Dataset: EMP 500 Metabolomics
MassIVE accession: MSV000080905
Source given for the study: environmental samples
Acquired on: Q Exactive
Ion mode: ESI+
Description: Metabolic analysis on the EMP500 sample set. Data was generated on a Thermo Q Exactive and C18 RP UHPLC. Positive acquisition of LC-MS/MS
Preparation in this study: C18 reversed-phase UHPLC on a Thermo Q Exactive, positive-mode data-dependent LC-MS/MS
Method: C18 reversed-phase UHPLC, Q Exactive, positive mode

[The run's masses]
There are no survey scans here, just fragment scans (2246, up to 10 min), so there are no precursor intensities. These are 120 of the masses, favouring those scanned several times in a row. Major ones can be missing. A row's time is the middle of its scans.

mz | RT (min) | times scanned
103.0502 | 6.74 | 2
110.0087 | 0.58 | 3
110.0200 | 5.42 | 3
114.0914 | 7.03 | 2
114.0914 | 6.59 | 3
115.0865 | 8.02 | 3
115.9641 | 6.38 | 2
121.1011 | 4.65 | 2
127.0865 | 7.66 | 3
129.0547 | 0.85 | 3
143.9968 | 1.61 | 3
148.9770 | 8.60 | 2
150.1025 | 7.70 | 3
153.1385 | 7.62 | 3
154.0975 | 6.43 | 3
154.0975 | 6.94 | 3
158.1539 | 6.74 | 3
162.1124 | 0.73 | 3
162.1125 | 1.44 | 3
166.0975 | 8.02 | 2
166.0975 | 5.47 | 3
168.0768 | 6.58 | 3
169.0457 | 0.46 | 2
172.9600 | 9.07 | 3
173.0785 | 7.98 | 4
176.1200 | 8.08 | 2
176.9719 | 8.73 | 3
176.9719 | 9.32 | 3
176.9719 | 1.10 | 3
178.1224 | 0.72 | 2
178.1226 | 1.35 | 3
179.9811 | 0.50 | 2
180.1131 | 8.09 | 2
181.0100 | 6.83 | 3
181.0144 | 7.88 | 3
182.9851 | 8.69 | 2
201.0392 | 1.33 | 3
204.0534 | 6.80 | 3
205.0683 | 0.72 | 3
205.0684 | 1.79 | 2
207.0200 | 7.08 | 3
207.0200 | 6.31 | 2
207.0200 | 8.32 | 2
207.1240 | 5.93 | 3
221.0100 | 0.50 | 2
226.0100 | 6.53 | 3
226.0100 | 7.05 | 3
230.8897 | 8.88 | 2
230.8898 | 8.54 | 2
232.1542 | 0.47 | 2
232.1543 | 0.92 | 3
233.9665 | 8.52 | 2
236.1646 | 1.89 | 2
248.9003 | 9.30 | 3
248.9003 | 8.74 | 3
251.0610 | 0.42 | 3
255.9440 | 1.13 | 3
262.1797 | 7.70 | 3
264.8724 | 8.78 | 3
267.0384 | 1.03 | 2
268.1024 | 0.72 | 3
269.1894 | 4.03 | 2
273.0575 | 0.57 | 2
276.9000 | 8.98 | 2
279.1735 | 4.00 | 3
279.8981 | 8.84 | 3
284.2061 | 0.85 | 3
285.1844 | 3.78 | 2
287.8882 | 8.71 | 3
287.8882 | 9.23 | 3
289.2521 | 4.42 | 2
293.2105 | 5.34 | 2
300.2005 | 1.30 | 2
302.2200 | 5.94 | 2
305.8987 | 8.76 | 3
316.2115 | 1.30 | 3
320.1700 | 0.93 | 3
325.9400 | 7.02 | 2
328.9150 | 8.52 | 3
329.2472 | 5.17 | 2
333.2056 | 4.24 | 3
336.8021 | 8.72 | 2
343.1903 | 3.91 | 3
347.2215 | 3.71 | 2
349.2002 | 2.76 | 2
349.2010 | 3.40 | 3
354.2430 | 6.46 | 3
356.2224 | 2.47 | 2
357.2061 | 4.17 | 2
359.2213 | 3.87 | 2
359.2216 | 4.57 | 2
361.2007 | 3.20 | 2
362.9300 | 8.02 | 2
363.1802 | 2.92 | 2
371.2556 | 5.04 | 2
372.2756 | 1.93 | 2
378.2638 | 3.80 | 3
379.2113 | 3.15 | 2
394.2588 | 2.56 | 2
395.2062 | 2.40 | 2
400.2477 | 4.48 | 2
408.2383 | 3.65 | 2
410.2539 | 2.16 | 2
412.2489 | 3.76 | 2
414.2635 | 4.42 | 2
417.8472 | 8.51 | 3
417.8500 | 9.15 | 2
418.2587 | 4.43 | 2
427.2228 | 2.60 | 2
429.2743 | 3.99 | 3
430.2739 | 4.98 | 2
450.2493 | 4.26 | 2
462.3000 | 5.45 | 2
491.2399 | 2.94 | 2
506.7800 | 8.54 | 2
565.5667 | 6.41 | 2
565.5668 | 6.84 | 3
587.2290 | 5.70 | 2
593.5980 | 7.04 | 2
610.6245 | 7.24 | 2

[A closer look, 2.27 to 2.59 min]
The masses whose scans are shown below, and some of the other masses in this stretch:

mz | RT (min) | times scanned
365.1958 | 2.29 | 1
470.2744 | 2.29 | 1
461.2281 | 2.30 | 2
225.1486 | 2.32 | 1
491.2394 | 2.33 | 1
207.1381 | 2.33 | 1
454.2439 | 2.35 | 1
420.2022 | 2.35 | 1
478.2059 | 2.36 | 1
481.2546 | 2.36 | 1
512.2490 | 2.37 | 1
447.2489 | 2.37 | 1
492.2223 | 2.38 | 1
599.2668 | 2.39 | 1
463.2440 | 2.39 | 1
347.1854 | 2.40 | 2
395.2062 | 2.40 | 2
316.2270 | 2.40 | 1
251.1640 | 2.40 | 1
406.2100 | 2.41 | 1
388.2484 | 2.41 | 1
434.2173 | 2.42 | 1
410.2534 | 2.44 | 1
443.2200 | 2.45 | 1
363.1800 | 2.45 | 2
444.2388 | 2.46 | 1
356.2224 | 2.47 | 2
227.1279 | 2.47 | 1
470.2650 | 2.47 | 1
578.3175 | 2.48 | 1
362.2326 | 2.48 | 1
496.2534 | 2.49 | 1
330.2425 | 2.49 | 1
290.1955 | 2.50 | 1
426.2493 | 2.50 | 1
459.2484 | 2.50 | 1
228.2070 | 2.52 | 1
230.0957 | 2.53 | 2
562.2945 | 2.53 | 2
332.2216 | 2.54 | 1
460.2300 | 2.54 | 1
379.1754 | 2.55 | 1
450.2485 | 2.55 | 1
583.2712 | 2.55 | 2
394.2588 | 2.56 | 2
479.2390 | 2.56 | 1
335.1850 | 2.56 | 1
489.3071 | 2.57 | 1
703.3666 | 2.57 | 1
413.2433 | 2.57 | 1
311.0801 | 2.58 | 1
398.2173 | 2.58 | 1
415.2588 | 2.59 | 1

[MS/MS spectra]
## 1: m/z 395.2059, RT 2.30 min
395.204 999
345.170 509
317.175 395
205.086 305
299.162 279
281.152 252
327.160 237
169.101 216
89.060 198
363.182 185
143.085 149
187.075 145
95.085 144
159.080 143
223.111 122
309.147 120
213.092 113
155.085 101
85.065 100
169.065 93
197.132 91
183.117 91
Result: Candidate ion formulas, none certain: C21H31O7+, score 0.69. If right, neutral C21H30O7, [M+H]+. If C21H31O7+: peaks explained: 345.170 C20H25O5+, 327.160 C20H23O4+, 317.175 C19H25O4+, 309.147 C20H21O3+, 281.152 C19H21O2+, 213.092 C14H13O2+, 205.086 C12H13O3+, 197.132 C15H17+, 187.075 C12H11O2+, 183.117 C14H15+, 169.101 C13H13+, 169.065 C12H9O+, 159.080 C11H11O+, 155.085 C12H11+, 143.085 C11H11+, 95.085 C7H11+, 89.060 C4H9O2+, 85.065 C5H9O+.

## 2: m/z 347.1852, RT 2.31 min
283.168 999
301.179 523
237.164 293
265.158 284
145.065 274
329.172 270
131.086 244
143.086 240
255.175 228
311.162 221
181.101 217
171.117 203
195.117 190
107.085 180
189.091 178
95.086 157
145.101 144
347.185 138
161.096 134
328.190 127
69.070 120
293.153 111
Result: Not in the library, but it fragments like 7beta,18-Dihydroxykaurenolide (C=C1CC23CC1CCC2C1(C)CCCC2(CO)C(=O)OC(C21)C3O) offset by +13.9793 = +O -H2. (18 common, 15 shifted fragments) Formula C20H26O5, [M+H]+. The formula is firmer than the structure.
Annotated peaks:
- 347.185 = C20H27O5+ (precursor)
- 301.179 = C19H25O3+ loss of CH2O2
- 283.168 = C19H23O2+ loss of CH2O2 + H2O
- 265.158 = C19H21O+
- 255.175 = C18H23O+ loss of C2H4O4
- 195.117 = C15H15+ loss of C5H12O5
- 189.091 = C12H13O2+ loss of C8H14O3
- 181.101 = C14H13+ loss of C6H14O5
- 171.117 = C13H15+ loss of C7H12O5
- 161.096 = C11H13O+ loss of C9H14O4
- 145.065 = C10H9O+
- 143.086 = C11H11+
- 107.085 = C8H11+
- 95.086 = C7H11+

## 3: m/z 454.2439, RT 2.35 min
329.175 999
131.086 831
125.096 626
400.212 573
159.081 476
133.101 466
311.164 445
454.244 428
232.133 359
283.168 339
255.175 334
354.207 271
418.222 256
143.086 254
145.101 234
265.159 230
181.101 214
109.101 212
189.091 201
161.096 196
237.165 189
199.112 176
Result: Losses from the precursor: 2 H2O to 418.222, 3 H2O to 400.212. Candidate ion formulas, none certain: C23H36NO8+, score 0.62. If C23H36NO8+: peaks explained: 418.222 C23H32NO6+, 400.212 C23H30NO5+, 354.207 C22H28NO3+, 329.175 C20H25O4+, 311.164 C20H23O3+, 255.175 C18H23O+, 237.165 C18H21+, 232.133 C14H18NO2+, 199.112 C14H15O+, 189.091 C12H13O2+, 181.101 C14H13+, 161.096 C11H13O+, 159.081 C11H11O+, 143.086 C11H11+, 133.101 C10H13+, 125.096 C8H13O+, 109.101 C8H13+.

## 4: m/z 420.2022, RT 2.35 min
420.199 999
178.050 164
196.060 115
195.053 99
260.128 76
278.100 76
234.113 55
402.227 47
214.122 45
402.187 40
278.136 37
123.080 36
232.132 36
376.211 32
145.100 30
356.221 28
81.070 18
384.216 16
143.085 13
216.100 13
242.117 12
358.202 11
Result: Low-mass fragments fit 143.085 C11H11+, 81.070 C6H9+. Candidate ion formulas, none certain: C22H30NO7+, score 0.14.

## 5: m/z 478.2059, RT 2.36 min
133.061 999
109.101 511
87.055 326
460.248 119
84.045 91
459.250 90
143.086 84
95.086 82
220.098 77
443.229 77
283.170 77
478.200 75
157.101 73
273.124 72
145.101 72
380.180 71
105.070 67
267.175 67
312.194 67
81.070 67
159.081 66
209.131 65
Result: Low-mass fragments fit 157.101 C12H13+, 143.086 C11H11+, 109.101 C8H13+, 105.070 C8H9+, 95.086 C7H11+, 87.055 C3H7N2O+, 84.045 C4H6NO+, 81.070 C6H9+.

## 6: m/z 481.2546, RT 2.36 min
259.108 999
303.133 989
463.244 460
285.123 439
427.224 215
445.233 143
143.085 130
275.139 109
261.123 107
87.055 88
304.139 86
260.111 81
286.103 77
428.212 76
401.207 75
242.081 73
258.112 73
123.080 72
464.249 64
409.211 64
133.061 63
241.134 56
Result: Losses from the precursor: H2O to 463.244, 2 H2O to 445.233, 3 H2O to 427.224. Low-mass fragments fit 143.085 C11H11+, 123.080 C8H11O+, 87.055 C3H7N2O+.

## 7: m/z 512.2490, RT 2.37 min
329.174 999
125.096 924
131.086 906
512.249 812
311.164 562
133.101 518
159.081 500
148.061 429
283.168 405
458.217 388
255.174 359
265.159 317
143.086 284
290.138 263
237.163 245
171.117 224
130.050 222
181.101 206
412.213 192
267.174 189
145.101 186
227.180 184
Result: Ion formula probably C25H38NO10+. Confidence 0.63.
Annotated peaks:
- 512.249 = C25H38NO10+ (precursor)
- 458.217 = C25H32NO7+ loss of 3 H2O
- 412.213 = C24H30NO5+
- 329.174 = C20H25O4+ loss of C5H13NO6
- 290.138 = C16H20NO4+
- 283.168 = C19H23O2+
- 267.174 = C19H23O+
- 265.159 = C19H21O+
- 255.174 = C18H23O+
- 237.163 = C18H21+
- 227.180 = C17H23+
- 181.101 = C14H13+
- 171.117 = C13H15+
- 159.081 = C11H11O+
- 148.061 = C5H10NO4+
- 143.086 = C11H11+
- 133.101 = C10H13+
- 130.050 = C5H8NO3+
- 125.096 = C8H13O+

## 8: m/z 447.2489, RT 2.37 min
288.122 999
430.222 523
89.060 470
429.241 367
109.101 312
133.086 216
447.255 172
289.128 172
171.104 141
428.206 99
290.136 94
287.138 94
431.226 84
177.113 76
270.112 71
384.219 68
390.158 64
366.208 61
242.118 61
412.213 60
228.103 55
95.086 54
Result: Losses from the precursor: NH3 to 430.222. Candidate ion formulas, none certain: C24H35N2O6+, score 0.74. If C24H35N2O6+: assigned ions: 430.222 C24H32NO6+, 412.213 C24H30NO5+, 288.122 C16H18NO4+, 270.112 C16H16NO3+, 242.118 C15H16NO2+, 228.103 C14H14NO2+, 109.101 C8H13+, 95.086 C7H11+.

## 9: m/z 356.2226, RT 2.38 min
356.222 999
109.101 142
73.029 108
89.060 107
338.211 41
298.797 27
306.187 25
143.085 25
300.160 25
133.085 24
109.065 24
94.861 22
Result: Ion formula probably C22H30NO3+. A better scan would help confirm this. Confidence 0.81.
Annotated peaks:
- 356.222 = C22H30NO3+ (precursor)
- 338.211 = C22H28NO2+ loss of H2O
- 300.160 = C18H22NO3+ loss of C4H8
- 143.085 = C11H11+
- 109.101 = C8H13+
- 109.065 = C7H9O+
- 73.029 = C3H5O2+

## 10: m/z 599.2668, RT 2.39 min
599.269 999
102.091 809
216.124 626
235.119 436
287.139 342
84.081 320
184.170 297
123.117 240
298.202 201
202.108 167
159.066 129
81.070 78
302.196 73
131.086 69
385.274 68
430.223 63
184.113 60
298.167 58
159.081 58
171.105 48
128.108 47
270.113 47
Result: Low-mass fragments fit 128.108 C7H14NO+, 123.117 C9H15+, 102.091 C5H12NO+, 84.081 C5H10N+, 81.070 C6H9+.

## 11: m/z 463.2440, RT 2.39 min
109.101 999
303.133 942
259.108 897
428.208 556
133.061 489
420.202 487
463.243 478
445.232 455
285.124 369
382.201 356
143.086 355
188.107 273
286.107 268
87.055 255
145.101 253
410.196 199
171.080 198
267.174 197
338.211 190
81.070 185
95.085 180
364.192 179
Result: Ion formula probably C24H35N2O7+. Confidence 0.80.
Annotated peaks:
- 463.243 = C24H35N2O7+ (precursor)
- 445.232 = C24H33N2O6+ loss of H2O
- 428.208 = C24H30NO6+ loss of H2O + NH3
- 420.202 = C22H30NO7+ loss of C2H5N
- 410.196 = C24H28NO5+ loss of 2 H2O + NH3
- 382.201 = C23H28NO4+
- 364.192 = C23H26NO3+
- 338.211 = C22H28NO2+ loss of C2H7NO5
- 303.133 = C16H19N2O4+ loss of C8H16O3
- 286.107 = C16H16NO4+ loss of C8H19NO3
- 285.124 = C16H17N2O3+ loss of C8H18O4
- 267.174 = C19H23O+ loss of C5H12N2O6
- 259.108 = C14H15N2O3+
- 188.107 = C12H14NO+
- 171.080 = C12H11O+
- 143.086 = C11H11+
- 133.061 = C4H9N2O3+
- 109.101 = C8H13+
- 95.085 = C7H11+
- 87.055 = C3H7N2O+
- 81.070 = C6H9+

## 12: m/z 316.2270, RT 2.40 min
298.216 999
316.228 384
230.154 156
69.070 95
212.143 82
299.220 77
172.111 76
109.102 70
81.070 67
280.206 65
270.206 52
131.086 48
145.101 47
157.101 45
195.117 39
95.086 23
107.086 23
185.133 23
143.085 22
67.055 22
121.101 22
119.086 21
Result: Ion C20H30NO2+, likely [M+H]+ of C20H29NO2; structure open. Confidence 0.84.
Annotated peaks:
- 316.228 = C20H30NO2+ (precursor)
- 298.216 = C20H28NO+ loss of H2O
- 280.206 = C20H26N+ loss of 2 H2O
- 230.154 = C15H20NO+ loss of C5H10O
- 212.143 = C15H18N+ loss of C5H12O2
- 157.101 = C12H13+ loss of C8H17NO2
- 109.102 = C8H13+
- 81.070 = C6H9+
- 69.070 = C5H9+

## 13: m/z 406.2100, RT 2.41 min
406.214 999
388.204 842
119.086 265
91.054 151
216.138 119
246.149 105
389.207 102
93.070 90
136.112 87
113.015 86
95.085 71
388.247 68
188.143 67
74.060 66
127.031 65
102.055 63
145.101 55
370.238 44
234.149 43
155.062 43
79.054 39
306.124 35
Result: Low-mass fragments fit 136.112 C9H14N+, 119.086 C9H11+, 102.055 C4H8NO2+, 95.085 C7H11+, 93.070 C7H9+, 91.054 C7H7+, 74.060 C3H8NO+.

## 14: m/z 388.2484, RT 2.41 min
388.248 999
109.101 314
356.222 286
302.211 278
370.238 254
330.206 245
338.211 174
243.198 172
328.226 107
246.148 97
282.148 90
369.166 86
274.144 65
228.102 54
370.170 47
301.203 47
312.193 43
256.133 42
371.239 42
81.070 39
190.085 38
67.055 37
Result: Ion formula probably C23H34NO4+. Confidence 0.84.
Annotated peaks:
- 388.248 = C23H34NO4+ (precursor)
- 370.238 = C23H32NO3+ loss of H2O
- 356.222 = C22H30NO3+ loss of CH4O
- 338.211 = C22H28NO2+
- 330.206 = C20H28NO3+ loss of C3H6O
- 328.226 = C21H30NO2+ loss of C2H4O2
- 302.211 = C19H28NO2+ loss of C4H6O2
- 301.203 = C19H27NO2+•
- 274.144 = C16H20NO3+ loss of C7H14O
- 256.133 = C16H18NO2+ loss of C7H16O2
- 246.148 = C15H20NO2+ loss of C8H14O2
- 243.198 = C17H25N+•
- 228.102 = C14H14NO2+ loss of C9H20O2
- 190.085 = C11H12NO2+ loss of C12H22O2
- 109.101 = C8H13+
- 81.070 = C6H9+
- 67.055 = C5H7+

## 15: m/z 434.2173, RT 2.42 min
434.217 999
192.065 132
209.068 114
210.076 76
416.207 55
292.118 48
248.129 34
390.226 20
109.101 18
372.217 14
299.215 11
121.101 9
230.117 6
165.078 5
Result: Ion formula probably C23H32NO7+. Confidence 0.78.
Annotated peaks:
- 434.217 = C23H32NO7+ (precursor)
- 416.207 = C23H30NO6+ loss of H2O
- 372.217 = C22H30NO4+ loss of CH2O3
- 292.118 = C15H18NO5+ loss of C8H14O2
- 248.129 = C14H18NO3+ loss of C9H14O4
- 230.117 = C14H16NO2+
- 210.076 = C10H12NO4+
- 209.068 = C10H11NO4+•
- 192.065 = C10H10NO3+
- 121.101 = C9H13+
- 109.101 = C8H13+

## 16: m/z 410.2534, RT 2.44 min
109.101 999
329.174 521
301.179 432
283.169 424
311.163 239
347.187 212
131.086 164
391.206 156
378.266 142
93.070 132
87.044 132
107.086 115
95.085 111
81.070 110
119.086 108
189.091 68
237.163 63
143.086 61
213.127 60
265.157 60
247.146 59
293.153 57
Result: Ion C22H36NO6+, likely [M+NH4]+ of C22H32O6; structure open. Confidence 0.70.
Annotated peaks:
- 329.174 = C20H25O4+
- 311.163 = C20H23O3+
- 301.179 = C19H25O3+
- 293.153 = C20H21O2+
- 283.169 = C19H23O2+
- 213.127 = C15H17O+
- 189.091 = C12H13O2+
- 143.086 = C11H11+
- 119.086 = C9H11+
- 109.101 = C8H13+
- 107.086 = C8H11+
- 95.085 = C7H11+
- 93.070 = C7H9+
- 87.044 = C4H7O2+
- 81.070 = C6H9+

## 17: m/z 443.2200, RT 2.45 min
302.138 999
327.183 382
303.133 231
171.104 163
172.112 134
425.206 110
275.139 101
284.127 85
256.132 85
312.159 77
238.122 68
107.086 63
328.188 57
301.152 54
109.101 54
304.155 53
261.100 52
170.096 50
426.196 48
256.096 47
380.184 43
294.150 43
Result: Low-mass fragments fit 172.112 C12H14N+, 109.101 C8H13+, 107.086 C8H11+.

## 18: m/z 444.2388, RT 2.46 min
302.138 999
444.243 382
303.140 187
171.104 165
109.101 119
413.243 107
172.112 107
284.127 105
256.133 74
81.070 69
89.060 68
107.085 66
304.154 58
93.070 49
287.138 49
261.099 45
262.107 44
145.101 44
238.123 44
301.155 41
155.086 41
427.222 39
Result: Ion formula C25H34NO6+; adduct and structure open. Confidence 0.95.
Annotated peaks:
- 444.243 = C25H34NO6+ (precursor)
- 304.154 = C17H22NO4+ loss of C8H12O2
- 302.138 = C17H20NO4+ loss of C8H14O2
- 284.127 = C17H18NO3+ loss of C8H16O3
- 262.107 = C14H16NO4+ loss of C11H18O2
- 256.133 = C16H18NO2+ loss of C9H16O4
- 238.123 = C16H16NO+
- 172.112 = C12H14N+
- 171.104 = C12H13N+•
- 155.086 = C12H11+
- 109.101 = C8H13+
- 107.085 = C8H11+
- 93.070 = C7H9+
- 81.070 = C6H9+

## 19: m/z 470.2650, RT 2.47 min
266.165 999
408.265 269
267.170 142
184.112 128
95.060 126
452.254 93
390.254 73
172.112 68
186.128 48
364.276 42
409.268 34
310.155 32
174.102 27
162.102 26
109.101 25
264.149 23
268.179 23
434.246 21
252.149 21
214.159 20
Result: Low-mass fragments fit 172.112 C12H14N+, 95.060 C5H7N2+. Candidate ion formulas, none certain: C26H36N3O5+, score 0.43.

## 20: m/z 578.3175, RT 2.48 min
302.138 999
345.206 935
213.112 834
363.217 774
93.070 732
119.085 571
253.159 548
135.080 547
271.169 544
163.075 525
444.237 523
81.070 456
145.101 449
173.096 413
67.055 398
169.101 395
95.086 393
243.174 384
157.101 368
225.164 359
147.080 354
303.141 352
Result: Ion formula probably C27H48NO12+. Confidence 0.78.
Annotated peaks:
- 444.237 = C25H34NO6+
- 302.138 = C17H20NO4+
- 271.169 = C18H23O2+
- 253.159 = C18H21O+
- 243.174 = C17H23O+
- 225.164 = C17H21+
- 213.112 = C11H17O4+
- 173.096 = C12H13O+
- 169.101 = C13H13+
- 163.075 = C10H11O2+
- 157.101 = C12H13+
- 147.080 = C10H11O+
- 135.080 = C9H11O+
- 119.085 = C9H11+
- 95.086 = C7H11+
- 93.070 = C7H9+
- 81.070 = C6H9+
- 67.055 = C5H7+

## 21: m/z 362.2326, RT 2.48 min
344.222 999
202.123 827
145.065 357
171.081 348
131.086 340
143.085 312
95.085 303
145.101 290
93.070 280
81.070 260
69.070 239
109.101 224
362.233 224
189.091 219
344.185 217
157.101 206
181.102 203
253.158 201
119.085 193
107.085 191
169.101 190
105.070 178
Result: Ion formula C21H32NO4+; adduct and structure open. Confidence 0.94.
Annotated peaks:
- 362.233 = C21H32NO4+ (precursor)
- 344.222 = C21H30NO3+ loss of H2O
- 253.158 = C18H21O+
- 202.123 = C13H16NO+ loss of C8H16O3
- 189.091 = C12H13O2+ loss of C9H19NO2
- 181.102 = C14H13+
- 171.081 = C12H11O+ loss of C9H21NO3
- 169.101 = C13H13+ loss of C8H19NO4
- 157.101 = C12H13+
- 145.065 = C10H9O+
- 143.085 = C11H11+
- 119.085 = C9H11+
- 109.101 = C8H13+
- 107.085 = C8H11+
- 105.070 = C8H9+
- 95.085 = C7H11+
- 93.070 = C7H9+
- 81.070 = C6H9+
- 69.070 = C5H9+

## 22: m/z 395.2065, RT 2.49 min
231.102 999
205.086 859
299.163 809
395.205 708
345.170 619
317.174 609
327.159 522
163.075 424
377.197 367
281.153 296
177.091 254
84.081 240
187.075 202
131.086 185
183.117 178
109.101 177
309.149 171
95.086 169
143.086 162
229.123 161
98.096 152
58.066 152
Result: Losses from the precursor: H2O to 377.197. Low-mass fragments fit 143.086 C11H11+, 109.101 C8H13+, 98.096 C6H12N+, 95.086 C7H11+, 84.081 C5H10N+, 58.066 C3H8N+. Candidate ion formulas, none certain: C22H27N4O3+, score 0.33.

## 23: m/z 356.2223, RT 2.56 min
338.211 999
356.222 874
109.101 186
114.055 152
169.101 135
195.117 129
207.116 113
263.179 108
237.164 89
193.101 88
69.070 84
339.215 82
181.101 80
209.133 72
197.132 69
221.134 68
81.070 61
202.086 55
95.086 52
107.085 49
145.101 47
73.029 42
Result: Ion formula probably C22H30NO3+. Confidence 0.83.
Annotated peaks:
- 356.222 = C22H30NO3+ (precursor)
- 338.211 = C22H28NO2+ loss of H2O
- 263.179 = C20H23+ loss of C2H7NO3
- 237.164 = C18H21+ loss of C4H9NO3
- 209.133 = C16H17+ loss of C6H13NO3
- 207.116 = C16H15+ loss of C6H15NO3
- 202.086 = C12H12NO2+ loss of C10H18O
- 197.132 = C15H17+ loss of C7H13NO3
- 195.117 = C15H15+ loss of C7H15NO3
- 193.101 = C15H13+ loss of C7H17NO3
- 181.101 = C14H13+ loss of C8H17NO3
- 169.101 = C13H13+ loss of C9H17NO3
- 114.055 = C5H8NO2+
- 109.101 = C8H13+
- 107.085 = C8H11+
- 95.086 = C7H11+
- 81.070 = C6H9+
- 73.029 = C3H5O2+
- 69.070 = C5H9+

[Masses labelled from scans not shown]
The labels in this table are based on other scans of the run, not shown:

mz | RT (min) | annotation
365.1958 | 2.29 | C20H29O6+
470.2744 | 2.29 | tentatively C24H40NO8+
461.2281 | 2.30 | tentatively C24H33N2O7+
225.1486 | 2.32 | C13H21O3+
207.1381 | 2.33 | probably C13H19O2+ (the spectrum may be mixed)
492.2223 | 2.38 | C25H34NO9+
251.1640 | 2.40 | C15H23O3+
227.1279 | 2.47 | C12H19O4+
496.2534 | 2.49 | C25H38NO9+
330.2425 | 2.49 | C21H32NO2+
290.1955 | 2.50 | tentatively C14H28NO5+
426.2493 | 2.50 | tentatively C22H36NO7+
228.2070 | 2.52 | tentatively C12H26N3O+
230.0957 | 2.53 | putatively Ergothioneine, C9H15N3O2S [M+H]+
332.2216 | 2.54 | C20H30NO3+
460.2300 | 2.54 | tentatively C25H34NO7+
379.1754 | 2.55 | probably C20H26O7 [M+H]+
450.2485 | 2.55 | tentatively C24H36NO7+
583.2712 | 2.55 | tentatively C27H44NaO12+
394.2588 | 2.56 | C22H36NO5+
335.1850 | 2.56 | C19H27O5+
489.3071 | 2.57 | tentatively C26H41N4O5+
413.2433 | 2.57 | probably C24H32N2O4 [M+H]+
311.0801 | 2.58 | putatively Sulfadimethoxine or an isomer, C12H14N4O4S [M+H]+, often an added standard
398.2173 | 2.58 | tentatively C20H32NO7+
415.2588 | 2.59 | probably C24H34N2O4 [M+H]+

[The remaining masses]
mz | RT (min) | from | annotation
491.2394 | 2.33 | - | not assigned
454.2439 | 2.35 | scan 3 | not assigned
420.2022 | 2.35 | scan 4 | not assigned
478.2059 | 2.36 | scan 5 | not assigned
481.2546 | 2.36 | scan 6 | not assigned
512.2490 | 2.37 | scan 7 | tentatively C25H38NO10+
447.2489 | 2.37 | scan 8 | not assigned
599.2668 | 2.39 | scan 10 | not assigned
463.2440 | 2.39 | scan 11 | tentatively C24H35N2O7+
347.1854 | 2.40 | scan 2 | probably C20H26O5 [M+H]+
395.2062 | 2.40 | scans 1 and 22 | not assigned
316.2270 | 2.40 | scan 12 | probably C20H29NO2 [M+H]+
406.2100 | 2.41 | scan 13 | not assigned
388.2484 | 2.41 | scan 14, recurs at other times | tentatively C23H34NO4+ (perhaps background, or a peak's tail)
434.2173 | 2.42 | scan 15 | tentatively C23H32NO7+
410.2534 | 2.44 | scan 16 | probably C22H32O6 [M+NH4]+
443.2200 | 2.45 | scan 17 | not assigned
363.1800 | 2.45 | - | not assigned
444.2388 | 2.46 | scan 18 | C25H34NO6+
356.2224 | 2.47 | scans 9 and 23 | tentatively C22H30NO3+
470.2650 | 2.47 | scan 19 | not assigned
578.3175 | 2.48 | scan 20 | tentatively C27H48NO12+
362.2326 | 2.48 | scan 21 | C21H32NO4+
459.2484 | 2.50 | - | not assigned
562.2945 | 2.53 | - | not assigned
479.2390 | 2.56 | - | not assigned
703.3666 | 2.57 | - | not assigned